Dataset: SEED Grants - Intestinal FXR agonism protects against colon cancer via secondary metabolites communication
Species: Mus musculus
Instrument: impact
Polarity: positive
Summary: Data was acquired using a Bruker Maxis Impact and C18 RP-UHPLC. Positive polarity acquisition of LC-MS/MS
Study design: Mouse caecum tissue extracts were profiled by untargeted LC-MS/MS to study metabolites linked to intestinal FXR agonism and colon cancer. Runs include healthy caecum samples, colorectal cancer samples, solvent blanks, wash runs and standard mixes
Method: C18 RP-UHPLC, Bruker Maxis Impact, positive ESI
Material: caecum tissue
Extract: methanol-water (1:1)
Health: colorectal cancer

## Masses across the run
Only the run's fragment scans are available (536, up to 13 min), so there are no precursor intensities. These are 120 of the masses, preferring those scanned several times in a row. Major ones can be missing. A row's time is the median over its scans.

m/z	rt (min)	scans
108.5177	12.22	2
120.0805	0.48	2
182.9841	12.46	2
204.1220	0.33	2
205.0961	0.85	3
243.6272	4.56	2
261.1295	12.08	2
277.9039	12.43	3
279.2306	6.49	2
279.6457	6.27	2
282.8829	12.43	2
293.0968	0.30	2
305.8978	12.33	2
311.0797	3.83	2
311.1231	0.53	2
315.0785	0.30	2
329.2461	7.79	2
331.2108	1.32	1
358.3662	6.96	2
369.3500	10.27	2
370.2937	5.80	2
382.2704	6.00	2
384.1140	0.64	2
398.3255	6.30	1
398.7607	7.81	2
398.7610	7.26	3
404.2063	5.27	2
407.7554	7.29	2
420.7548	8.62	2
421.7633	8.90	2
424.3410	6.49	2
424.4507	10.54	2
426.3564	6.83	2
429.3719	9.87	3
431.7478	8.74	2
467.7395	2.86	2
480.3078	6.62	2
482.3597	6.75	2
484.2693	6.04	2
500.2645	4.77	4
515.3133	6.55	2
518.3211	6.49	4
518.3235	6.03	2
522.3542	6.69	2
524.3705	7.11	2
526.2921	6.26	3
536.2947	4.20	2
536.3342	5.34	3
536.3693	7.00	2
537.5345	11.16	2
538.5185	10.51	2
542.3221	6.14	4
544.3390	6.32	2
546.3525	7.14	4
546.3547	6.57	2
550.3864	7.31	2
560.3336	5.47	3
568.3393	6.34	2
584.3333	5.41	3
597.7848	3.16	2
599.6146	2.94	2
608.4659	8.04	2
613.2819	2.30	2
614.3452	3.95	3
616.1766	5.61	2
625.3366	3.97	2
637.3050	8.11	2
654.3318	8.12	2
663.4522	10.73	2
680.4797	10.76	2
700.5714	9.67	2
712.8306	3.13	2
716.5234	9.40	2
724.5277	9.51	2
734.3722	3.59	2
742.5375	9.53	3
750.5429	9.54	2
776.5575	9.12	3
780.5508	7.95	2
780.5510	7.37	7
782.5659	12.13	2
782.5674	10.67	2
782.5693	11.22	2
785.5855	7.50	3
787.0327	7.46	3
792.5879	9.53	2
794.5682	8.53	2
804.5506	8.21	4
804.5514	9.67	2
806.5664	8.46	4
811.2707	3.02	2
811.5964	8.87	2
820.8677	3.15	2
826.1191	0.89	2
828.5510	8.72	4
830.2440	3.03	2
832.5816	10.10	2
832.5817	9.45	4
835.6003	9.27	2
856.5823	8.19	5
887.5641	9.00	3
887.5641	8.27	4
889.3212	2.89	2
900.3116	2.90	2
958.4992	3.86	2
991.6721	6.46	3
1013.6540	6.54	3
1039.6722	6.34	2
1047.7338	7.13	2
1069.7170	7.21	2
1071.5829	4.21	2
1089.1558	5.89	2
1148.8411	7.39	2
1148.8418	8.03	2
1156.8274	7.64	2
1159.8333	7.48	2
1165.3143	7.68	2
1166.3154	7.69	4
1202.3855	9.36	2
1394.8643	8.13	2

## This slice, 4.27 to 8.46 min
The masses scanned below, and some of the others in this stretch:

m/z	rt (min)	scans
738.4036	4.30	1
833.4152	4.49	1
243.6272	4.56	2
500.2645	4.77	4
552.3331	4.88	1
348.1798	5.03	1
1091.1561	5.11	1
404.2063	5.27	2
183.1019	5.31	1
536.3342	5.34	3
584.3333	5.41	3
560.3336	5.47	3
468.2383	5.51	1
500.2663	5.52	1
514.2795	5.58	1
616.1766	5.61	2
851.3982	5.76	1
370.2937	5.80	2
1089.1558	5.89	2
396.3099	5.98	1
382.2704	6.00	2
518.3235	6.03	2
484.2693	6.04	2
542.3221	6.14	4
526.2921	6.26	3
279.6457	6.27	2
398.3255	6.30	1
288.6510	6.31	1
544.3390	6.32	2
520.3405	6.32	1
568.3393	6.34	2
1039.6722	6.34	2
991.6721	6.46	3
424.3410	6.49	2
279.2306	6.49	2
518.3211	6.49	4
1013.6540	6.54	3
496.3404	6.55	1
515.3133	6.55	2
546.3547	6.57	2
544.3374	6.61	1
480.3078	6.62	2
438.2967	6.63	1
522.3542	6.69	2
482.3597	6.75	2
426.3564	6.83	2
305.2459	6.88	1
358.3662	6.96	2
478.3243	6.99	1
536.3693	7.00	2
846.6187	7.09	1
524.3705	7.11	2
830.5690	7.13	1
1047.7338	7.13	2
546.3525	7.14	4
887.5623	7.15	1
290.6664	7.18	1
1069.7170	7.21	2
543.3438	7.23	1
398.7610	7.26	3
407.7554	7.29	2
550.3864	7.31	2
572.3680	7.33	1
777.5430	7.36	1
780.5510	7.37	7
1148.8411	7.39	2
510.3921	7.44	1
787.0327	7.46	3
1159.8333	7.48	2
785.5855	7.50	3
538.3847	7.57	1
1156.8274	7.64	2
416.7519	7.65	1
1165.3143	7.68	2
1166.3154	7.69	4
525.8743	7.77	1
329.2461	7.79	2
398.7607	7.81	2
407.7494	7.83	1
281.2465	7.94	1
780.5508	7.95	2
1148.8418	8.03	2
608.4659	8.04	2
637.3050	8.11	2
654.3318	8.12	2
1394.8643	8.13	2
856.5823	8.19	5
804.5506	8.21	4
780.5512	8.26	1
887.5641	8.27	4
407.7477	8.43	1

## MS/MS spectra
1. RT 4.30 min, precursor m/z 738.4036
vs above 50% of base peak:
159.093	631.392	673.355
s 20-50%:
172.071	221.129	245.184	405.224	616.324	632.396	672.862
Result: No confident match or formula.

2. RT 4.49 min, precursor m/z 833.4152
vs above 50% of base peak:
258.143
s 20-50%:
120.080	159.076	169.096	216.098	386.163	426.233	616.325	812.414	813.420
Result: By mass alone: 120.080 C8H10N+. Commonly read as 120.080 (phenylalanine immonium), though other structures fit.

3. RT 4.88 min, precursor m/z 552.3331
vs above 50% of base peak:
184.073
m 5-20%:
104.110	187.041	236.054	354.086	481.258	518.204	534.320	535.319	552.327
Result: Tentatively the lipid LPC 18:2;O2 (C26H50NO9P, [M+H]+). A better scan would help confirm this. Estimated probability 0.67.
Peak formulas, by exact mass: 552.327 precursor | 534.320 C26H49NO8P+

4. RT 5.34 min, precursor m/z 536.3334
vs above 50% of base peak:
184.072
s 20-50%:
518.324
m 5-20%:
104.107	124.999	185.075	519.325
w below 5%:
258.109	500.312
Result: C26H51NO8P+; most likely C26H50NO8P as [M+H]+. No structure assigned. Estimated probability 0.80. Class: Glycerophospholipids.
Peak formulas, by exact mass: 518.324 C26H49NO7P+ | 500.312 C26H47NO6P+ | 124.999 C2H6O4P+ | 104.107 C5H14NO+

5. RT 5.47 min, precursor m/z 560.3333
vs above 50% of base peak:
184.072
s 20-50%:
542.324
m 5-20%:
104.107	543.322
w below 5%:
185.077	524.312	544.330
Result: C28H51NO8P+; most likely C28H50NO8P as [M+H]+. No structure assigned. Estimated probability 0.99. Class: Glycerophospholipids.
Peak formulas, by exact mass: 542.324 C28H49NO7P+ | 524.312 C28H47NO6P+ | 104.107 C5H14NO+

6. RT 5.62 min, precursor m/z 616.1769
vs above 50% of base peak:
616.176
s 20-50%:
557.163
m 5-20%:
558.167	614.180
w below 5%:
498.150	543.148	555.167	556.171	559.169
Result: Candidate ion formulas, none certain: C28H30N3O13+, score 0.22.

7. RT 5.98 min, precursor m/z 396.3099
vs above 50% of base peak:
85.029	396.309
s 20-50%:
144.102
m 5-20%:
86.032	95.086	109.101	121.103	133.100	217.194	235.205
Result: C23H42NO4+; most likely C23H42NO4 as [M]+. No structure assigned. Estimated probability 0.88. Class: Fatty Acyls. A better scan would help confirm this.
Peak formulas, by exact mass: 396.309 precursor | 235.205 C16H27O+ | 217.194 C16H25+ | 144.102 C7H14NO2+ | 109.101 C8H13+ | 95.086 C7H11+ | 85.029 C4H5O2+

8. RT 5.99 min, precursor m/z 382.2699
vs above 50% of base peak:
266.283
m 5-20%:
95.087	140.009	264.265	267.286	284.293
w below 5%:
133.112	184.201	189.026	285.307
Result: The ion is C18H41NO5P+.

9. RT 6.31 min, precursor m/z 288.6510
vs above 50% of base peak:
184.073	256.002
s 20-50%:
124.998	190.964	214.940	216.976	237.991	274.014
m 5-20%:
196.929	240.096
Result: No confident match or formula.

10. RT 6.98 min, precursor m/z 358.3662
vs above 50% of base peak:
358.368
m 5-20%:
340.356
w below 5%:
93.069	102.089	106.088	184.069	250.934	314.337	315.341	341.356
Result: Ion formula probably C22H48NO2+.

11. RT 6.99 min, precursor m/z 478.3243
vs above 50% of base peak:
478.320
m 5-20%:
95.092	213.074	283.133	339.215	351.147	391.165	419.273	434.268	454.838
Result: Ion formula probably C33H40N3+. A better scan would help confirm this.

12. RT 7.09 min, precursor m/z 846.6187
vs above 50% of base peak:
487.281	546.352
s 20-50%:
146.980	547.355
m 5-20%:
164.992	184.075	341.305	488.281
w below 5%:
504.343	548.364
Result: Ion formula probably C46H89NO10P+. A better scan would help confirm this. Estimated probability 0.78.
Peak formulas, by exact mass: 504.343 C26H51NO6P+ | 487.281 C25H44O7P+ | 341.305 C21H41O3+ | 146.980 C3HNO6+•

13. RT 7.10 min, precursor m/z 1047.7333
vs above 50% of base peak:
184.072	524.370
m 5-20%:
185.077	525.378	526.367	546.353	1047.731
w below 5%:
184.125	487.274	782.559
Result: Ion formula probably C52H109N2O14P2+. Estimated probability 0.80. Class: Glycerophospholipids.

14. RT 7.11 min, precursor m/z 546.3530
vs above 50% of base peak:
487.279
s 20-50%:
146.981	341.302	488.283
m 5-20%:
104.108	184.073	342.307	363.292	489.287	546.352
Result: Tentatively the lipid LPC 18:0 (C26H54NO7P, [M+Na]+). Estimated probability 0.52.
Peak formulas, by exact mass: 546.352 precursor | 487.279 C23H45NaO7P+ | 341.302 C21H41O3+ | 146.981 C2H5NaO4P+ | 104.108 C5H14NO+

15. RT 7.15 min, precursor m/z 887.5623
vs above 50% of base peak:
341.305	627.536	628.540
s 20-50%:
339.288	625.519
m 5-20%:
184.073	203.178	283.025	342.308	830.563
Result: Ion formula probably C47H84O13P+. Estimated probability 0.76. Class: Glycerophospholipids.
Peak formulas, by exact mass: 830.563 C45H83O11P+• | 628.540 C41H72O4+• | 627.536 C41H71O4+ | 341.305 C21H41O3+ | 339.288 C21H39O3+ | 203.178 C15H23+

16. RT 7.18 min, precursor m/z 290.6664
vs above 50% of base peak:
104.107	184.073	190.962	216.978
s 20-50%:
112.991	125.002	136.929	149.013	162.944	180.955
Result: No annotation.

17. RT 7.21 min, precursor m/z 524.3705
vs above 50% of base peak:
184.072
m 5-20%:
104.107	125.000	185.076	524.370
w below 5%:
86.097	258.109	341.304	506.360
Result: Elutes with scan 14, and the two masses fit one molecule, C26H54NO7P, as [M+Na]+ there and [M+H]+ here. LPC 18:0, C26H54NO7P, [M+H]+; lysophosphatidylcholine by its class-specific fragments.
Peak formulas, by exact mass: 524.370 precursor | 341.304 C21H41O3+ | 125.000 C2H6O4P+ | 104.107 C5H14NO+

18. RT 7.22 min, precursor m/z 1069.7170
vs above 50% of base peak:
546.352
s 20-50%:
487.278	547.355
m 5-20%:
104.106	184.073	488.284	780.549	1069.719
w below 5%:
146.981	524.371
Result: Elutes with scan 14, and the two masses fit one molecule, C26H54NO7P, as [M+Na]+ there and [2M+Na]+ here. So this ion is probably C52H108N2NaO14P2+.

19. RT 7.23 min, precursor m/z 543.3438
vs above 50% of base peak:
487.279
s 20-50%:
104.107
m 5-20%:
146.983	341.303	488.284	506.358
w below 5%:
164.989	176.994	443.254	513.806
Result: Neutral losses: C4H8 to 487.279. By mass alone: 104.107 C5H14NO+. Commonly read as 104.107 (choline), though other structures fit.

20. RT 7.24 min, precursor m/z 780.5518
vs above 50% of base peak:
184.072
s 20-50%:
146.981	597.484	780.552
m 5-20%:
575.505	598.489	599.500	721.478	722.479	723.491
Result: Ion formula probably C42H80NNaO8P+. Estimated probability 0.62. Class: Glycerophospholipids.
Peak formulas, by exact mass: 780.552 precursor | 723.491 C39H73NaO8P+ | 721.478 C39H71NaO8P+ | 146.981 C2H5NaO4P+

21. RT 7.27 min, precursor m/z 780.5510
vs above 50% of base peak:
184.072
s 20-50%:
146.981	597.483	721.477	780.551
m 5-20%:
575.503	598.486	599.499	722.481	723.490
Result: Ion formula probably C42H80NNaO8P+. Estimated probability 0.62. Class: Glycerophospholipids.
Peak formulas, by exact mass: 780.551 precursor | 723.490 C39H73NaO8P+ | 721.477 C39H71NaO8P+ | 146.981 C2H5NaO4P+

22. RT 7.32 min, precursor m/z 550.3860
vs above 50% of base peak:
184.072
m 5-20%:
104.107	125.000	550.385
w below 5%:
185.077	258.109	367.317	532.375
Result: LPC 20:1, C28H56NO7P, [M+H]+; lysophosphatidylcholine by its class-specific fragments.
Peak formulas, by exact mass: 550.385 precursor | 532.375 C28H55NO6P+ | 125.000 C2H6O4P+ | 104.107 C5H14NO+

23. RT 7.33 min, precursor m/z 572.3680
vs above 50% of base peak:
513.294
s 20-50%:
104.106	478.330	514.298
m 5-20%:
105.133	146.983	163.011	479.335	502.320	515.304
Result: Elutes with scan 22, and the two masses fit one molecule, C28H56NO7P, as [M+H]+ there and [M+Na]+ here. Probably LPC 20:1, C28H56NO7P, as [M+Na]+. Estimated probability 0.76.
Peak formulas, by exact mass: 513.294 C25H47NaO7P+ | 478.330 C24H49NO6P+ | 146.983 C4H4O4P+ | 104.106 C5H14NO+

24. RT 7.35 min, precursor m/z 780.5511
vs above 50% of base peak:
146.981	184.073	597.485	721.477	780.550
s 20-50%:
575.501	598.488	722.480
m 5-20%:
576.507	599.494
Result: Ion formula probably C42H80NNaO8P+. Estimated probability 0.62. Class: Glycerophospholipids.
Peak formulas, by exact mass: 780.550 precursor | 722.480 C39H72NaO8P+• | 721.477 C39H71NaO8P+ | 146.981 C2H5NaO4P+

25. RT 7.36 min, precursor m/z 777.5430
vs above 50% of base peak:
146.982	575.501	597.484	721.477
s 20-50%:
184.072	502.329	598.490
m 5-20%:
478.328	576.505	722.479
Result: Neutral losses: C4H8 to 721.477, C6H12O6 to 597.484.

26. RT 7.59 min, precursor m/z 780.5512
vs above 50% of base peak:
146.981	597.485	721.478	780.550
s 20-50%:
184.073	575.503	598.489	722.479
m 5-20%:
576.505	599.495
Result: C42H80NNaO8P+; most likely C42H80NO8P as [M+Na]+. No structure assigned. Estimated probability 0.74. Class: Glycerophospholipids.
Peak formulas, by exact mass: 721.478 C39H71NaO8P+ | 146.981 C2H5NaO4P+

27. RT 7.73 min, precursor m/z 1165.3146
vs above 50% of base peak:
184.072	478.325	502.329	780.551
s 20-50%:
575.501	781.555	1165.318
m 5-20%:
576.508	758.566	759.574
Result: No confident match or formula.

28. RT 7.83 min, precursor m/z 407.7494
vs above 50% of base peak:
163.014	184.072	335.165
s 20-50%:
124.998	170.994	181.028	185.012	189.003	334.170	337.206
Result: Not annotated.

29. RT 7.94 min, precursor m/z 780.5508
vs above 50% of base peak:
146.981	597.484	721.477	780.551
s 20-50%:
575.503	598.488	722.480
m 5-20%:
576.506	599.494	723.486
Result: C42H80NNaO8P+; most likely C42H80NO8P as [M+Na]+. No structure assigned. Estimated probability 0.74. Class: Glycerophospholipids.
Peak formulas, by exact mass: 780.551 precursor | 721.477 C39H71NaO8P+ | 146.981 C2H5NaO4P+

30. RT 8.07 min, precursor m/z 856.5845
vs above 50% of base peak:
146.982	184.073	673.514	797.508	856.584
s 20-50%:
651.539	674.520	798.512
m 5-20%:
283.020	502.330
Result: Tentatively the lipid PC 40:6 (C48H84NO8P, [M+Na]+). Estimated probability 0.53.
Peak formulas, by exact mass: 856.584 precursor | 797.508 C45H75NaO8P+ | 146.982 C2H5NaO4P+

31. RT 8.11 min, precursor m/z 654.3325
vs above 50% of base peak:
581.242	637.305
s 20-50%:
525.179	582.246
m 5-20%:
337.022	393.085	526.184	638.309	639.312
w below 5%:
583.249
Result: Candidate ion formulas, none certain: C42H44N3O4+, score 0.16. Neutral losses: NH3 to 637.305.

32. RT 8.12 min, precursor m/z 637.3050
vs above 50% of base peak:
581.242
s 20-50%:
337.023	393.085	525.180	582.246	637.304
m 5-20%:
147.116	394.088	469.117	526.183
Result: Ion formula probably C33H51O8P2+. Estimated probability 0.58.
Peak formulas, by exact mass: 637.304 precursor | 581.242 C29H43O8P2+ | 525.180 C25H35O8P2+ | 469.117 C21H27O8P2+ | 393.085 C15H23O8P2+ | 147.116 C11H15+
Structure candidates for C33H50O8P2 [M+H]+, most likely first: CC(C)(C)c1ccc(OP2(=O)OCC3(CO2)COP(=O)(Oc2ccc(C(C)(C)C)cc2C(C)(C)C)OC3)c(C(C)(C)C)c1 (0.47) | other (0.53)

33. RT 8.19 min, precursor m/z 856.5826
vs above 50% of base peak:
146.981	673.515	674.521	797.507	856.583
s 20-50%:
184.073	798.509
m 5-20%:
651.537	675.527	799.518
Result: Tentatively the lipid PC 40:6 (C48H84NO8P, [M+Na]+). Estimated probability 0.55.
Peak formulas, by exact mass: 856.583 precursor | 799.518 C45H77NaO8P+ | 797.507 C45H75NaO8P+ | 146.981 C2H5NaO4P+

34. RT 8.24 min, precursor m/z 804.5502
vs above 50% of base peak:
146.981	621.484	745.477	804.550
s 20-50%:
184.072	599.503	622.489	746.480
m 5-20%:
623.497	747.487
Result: C44H80NNaO8P+; most likely C44H80NO8P as [M+Na]+. No structure assigned. Estimated probability 0.82. Class: Glycerophospholipids.
Peak formulas, by exact mass: 804.550 precursor | 747.487 C41H73NaO8P+ | 745.477 C41H71NaO8P+ | 146.981 C2H5NaO4P+

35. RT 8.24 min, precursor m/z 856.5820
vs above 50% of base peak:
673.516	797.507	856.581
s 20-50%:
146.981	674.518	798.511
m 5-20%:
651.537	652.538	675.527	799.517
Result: Tentatively the lipid PC 40:6 (C48H84NO8P, [M+Na]+). Estimated probability 0.56.
Peak formulas, by exact mass: 797.507 C45H75NaO8P+ | 146.981 C2H5NaO4P+

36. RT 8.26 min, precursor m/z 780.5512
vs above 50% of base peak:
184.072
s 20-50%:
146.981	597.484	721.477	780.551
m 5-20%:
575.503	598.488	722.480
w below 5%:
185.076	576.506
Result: Ion formula probably C42H80NNaO8P+. Estimated probability 0.62. Class: Glycerophospholipids.
Peak formulas, by exact mass: 780.551 precursor | 721.477 C39H71NaO8P+ | 146.981 C2H5NaO4P+

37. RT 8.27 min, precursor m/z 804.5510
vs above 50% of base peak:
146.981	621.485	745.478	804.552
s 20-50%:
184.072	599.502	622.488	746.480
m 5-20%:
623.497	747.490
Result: C44H80NNaO8P+; most likely C44H80NO8P as [M+Na]+. No structure assigned. Estimated probability 0.82. Class: Glycerophospholipids.
Peak formulas, by exact mass: 804.552 precursor | 747.490 C41H73NaO8P+ | 745.478 C41H71NaO8P+ | 146.981 C2H5NaO4P+

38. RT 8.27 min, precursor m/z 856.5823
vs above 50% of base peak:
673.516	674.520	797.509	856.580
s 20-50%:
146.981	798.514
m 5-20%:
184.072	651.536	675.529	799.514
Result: Tentatively the lipid PC 40:6 (C48H84NO8P, [M+Na]+). Estimated probability 0.56.
Peak formulas, by exact mass: 856.580 precursor | 797.509 C45H75NaO8P+ | 674.520 C39H74NNaO4P+ | 146.981 C2H5NaO4P+

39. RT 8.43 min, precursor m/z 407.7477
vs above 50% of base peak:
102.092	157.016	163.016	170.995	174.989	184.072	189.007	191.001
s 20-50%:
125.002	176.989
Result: By mass alone: 102.092 C5H12NO+.

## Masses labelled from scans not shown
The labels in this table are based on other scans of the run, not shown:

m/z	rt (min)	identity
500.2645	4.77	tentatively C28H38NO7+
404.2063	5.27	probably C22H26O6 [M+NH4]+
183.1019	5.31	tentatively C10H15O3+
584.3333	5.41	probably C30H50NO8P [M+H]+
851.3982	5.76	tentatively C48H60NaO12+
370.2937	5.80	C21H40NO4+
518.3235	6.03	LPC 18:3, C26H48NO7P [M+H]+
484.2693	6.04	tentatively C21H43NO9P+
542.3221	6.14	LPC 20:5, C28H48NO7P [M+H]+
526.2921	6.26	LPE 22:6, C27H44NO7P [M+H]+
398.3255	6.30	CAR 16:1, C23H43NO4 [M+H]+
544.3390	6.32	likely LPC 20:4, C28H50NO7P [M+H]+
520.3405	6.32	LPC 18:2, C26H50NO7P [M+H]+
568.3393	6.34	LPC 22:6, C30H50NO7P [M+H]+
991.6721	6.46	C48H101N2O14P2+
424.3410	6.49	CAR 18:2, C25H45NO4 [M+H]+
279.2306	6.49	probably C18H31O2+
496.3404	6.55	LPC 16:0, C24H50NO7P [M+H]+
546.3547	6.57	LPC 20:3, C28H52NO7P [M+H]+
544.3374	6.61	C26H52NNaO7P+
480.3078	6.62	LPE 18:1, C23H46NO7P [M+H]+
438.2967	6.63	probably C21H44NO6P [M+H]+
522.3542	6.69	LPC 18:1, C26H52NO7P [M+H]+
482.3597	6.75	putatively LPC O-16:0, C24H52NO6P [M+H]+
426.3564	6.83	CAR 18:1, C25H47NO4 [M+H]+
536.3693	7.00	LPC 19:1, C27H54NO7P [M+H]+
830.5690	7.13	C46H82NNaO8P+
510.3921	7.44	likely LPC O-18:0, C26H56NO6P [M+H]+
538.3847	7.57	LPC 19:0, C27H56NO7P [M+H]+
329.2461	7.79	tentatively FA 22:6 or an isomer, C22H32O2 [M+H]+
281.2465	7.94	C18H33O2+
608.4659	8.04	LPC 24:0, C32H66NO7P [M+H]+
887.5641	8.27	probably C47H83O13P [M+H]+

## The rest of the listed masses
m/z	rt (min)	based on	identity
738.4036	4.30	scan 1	unknown
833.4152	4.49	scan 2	unknown
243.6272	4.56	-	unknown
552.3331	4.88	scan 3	tentatively LPC 18:2;O2, C26H50NO9P [M+H]+
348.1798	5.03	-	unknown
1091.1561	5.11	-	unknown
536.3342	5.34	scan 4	probably C26H50NO8P [M+H]+
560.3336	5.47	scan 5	probably C28H50NO8P [M+H]+
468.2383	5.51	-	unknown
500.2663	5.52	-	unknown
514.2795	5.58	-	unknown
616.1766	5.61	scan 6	unknown
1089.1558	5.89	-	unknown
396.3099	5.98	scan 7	probably C23H42NO4 [M]+
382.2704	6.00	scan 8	probably C18H41NO5P+
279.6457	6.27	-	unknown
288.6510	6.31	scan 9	unknown
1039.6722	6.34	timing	probably [2M+H]+ of the molecule that gives 520.3405 (LPC 18:2)
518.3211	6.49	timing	probably [M+Na]+ of the molecule that gives 496.3404 (LPC 16:0)
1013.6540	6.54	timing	probably [2M+Na]+ of the molecule that gives 496.3404 (LPC 16:0)
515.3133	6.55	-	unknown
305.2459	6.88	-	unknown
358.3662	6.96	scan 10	tentatively C22H48NO2+
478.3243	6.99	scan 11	tentatively C33H40N3+
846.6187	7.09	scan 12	tentatively C46H89NO10P+
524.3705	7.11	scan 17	LPC 18:0, C26H54NO7P [M+H]+
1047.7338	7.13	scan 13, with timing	probably [2M+H]+ of the molecule that gives 524.3705 (LPC 18:0)
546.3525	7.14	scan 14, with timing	probably [M+Na]+ of the molecule that gives 524.3705 (LPC 18:0)
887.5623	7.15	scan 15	tentatively C47H84O13P+
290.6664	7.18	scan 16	unknown
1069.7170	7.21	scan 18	probably C52H108N2NaO14P2+ (the spectrum may be mixed)
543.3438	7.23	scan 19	unknown
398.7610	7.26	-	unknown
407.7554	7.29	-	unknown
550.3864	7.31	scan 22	LPC 20:1, C28H56NO7P [M+H]+
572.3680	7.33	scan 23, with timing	probably [M+Na]+ of the molecule that gives 550.3864 (LPC 20:1)
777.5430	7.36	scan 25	unknown
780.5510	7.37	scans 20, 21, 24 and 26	probably C42H80NO8P [M+Na]+
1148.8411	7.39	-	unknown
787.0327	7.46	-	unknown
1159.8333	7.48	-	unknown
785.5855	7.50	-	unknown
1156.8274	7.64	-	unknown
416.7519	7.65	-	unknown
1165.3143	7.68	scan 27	unknown
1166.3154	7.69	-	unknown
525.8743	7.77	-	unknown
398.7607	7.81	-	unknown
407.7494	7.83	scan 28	unknown
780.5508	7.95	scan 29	probably C42H80NO8P [M+Na]+
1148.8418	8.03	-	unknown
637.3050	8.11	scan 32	tentatively C33H51O8P2+
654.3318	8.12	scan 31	unknown
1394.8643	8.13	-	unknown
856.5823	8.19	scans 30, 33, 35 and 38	tentatively PC 40:6, C48H84NO8P [M+Na]+
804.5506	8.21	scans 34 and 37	probably C44H80NO8P [M+Na]+
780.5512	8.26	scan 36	tentatively C42H80NNaO8P+
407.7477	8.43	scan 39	unknown

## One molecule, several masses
- At 6.32 min, 2 masses probably come from one molecule, LPC 18:2 (C26H50NO7P): 520.3405 [M+H]+ and 1039.6722 [2M+H]+.
- At 6.55 min, 3 masses probably come from one molecule, LPC 16:0 (C24H50NO7P): 496.3404 [M+H]+, 518.3211 [M+Na]+ and 1013.6540 [2M+Na]+.
- At 7.11 min, 3 masses probably come from one molecule, LPC 18:0 (C26H54NO7P): 524.3705 [M+H]+, 546.3525 [M+Na]+ and 1047.7338 [2M+H]+.
- At 7.31 min, 2 masses probably come from one molecule, LPC 20:1 (C28H56NO7P): 550.3864 [M+H]+ and 572.3680 [M+Na]+.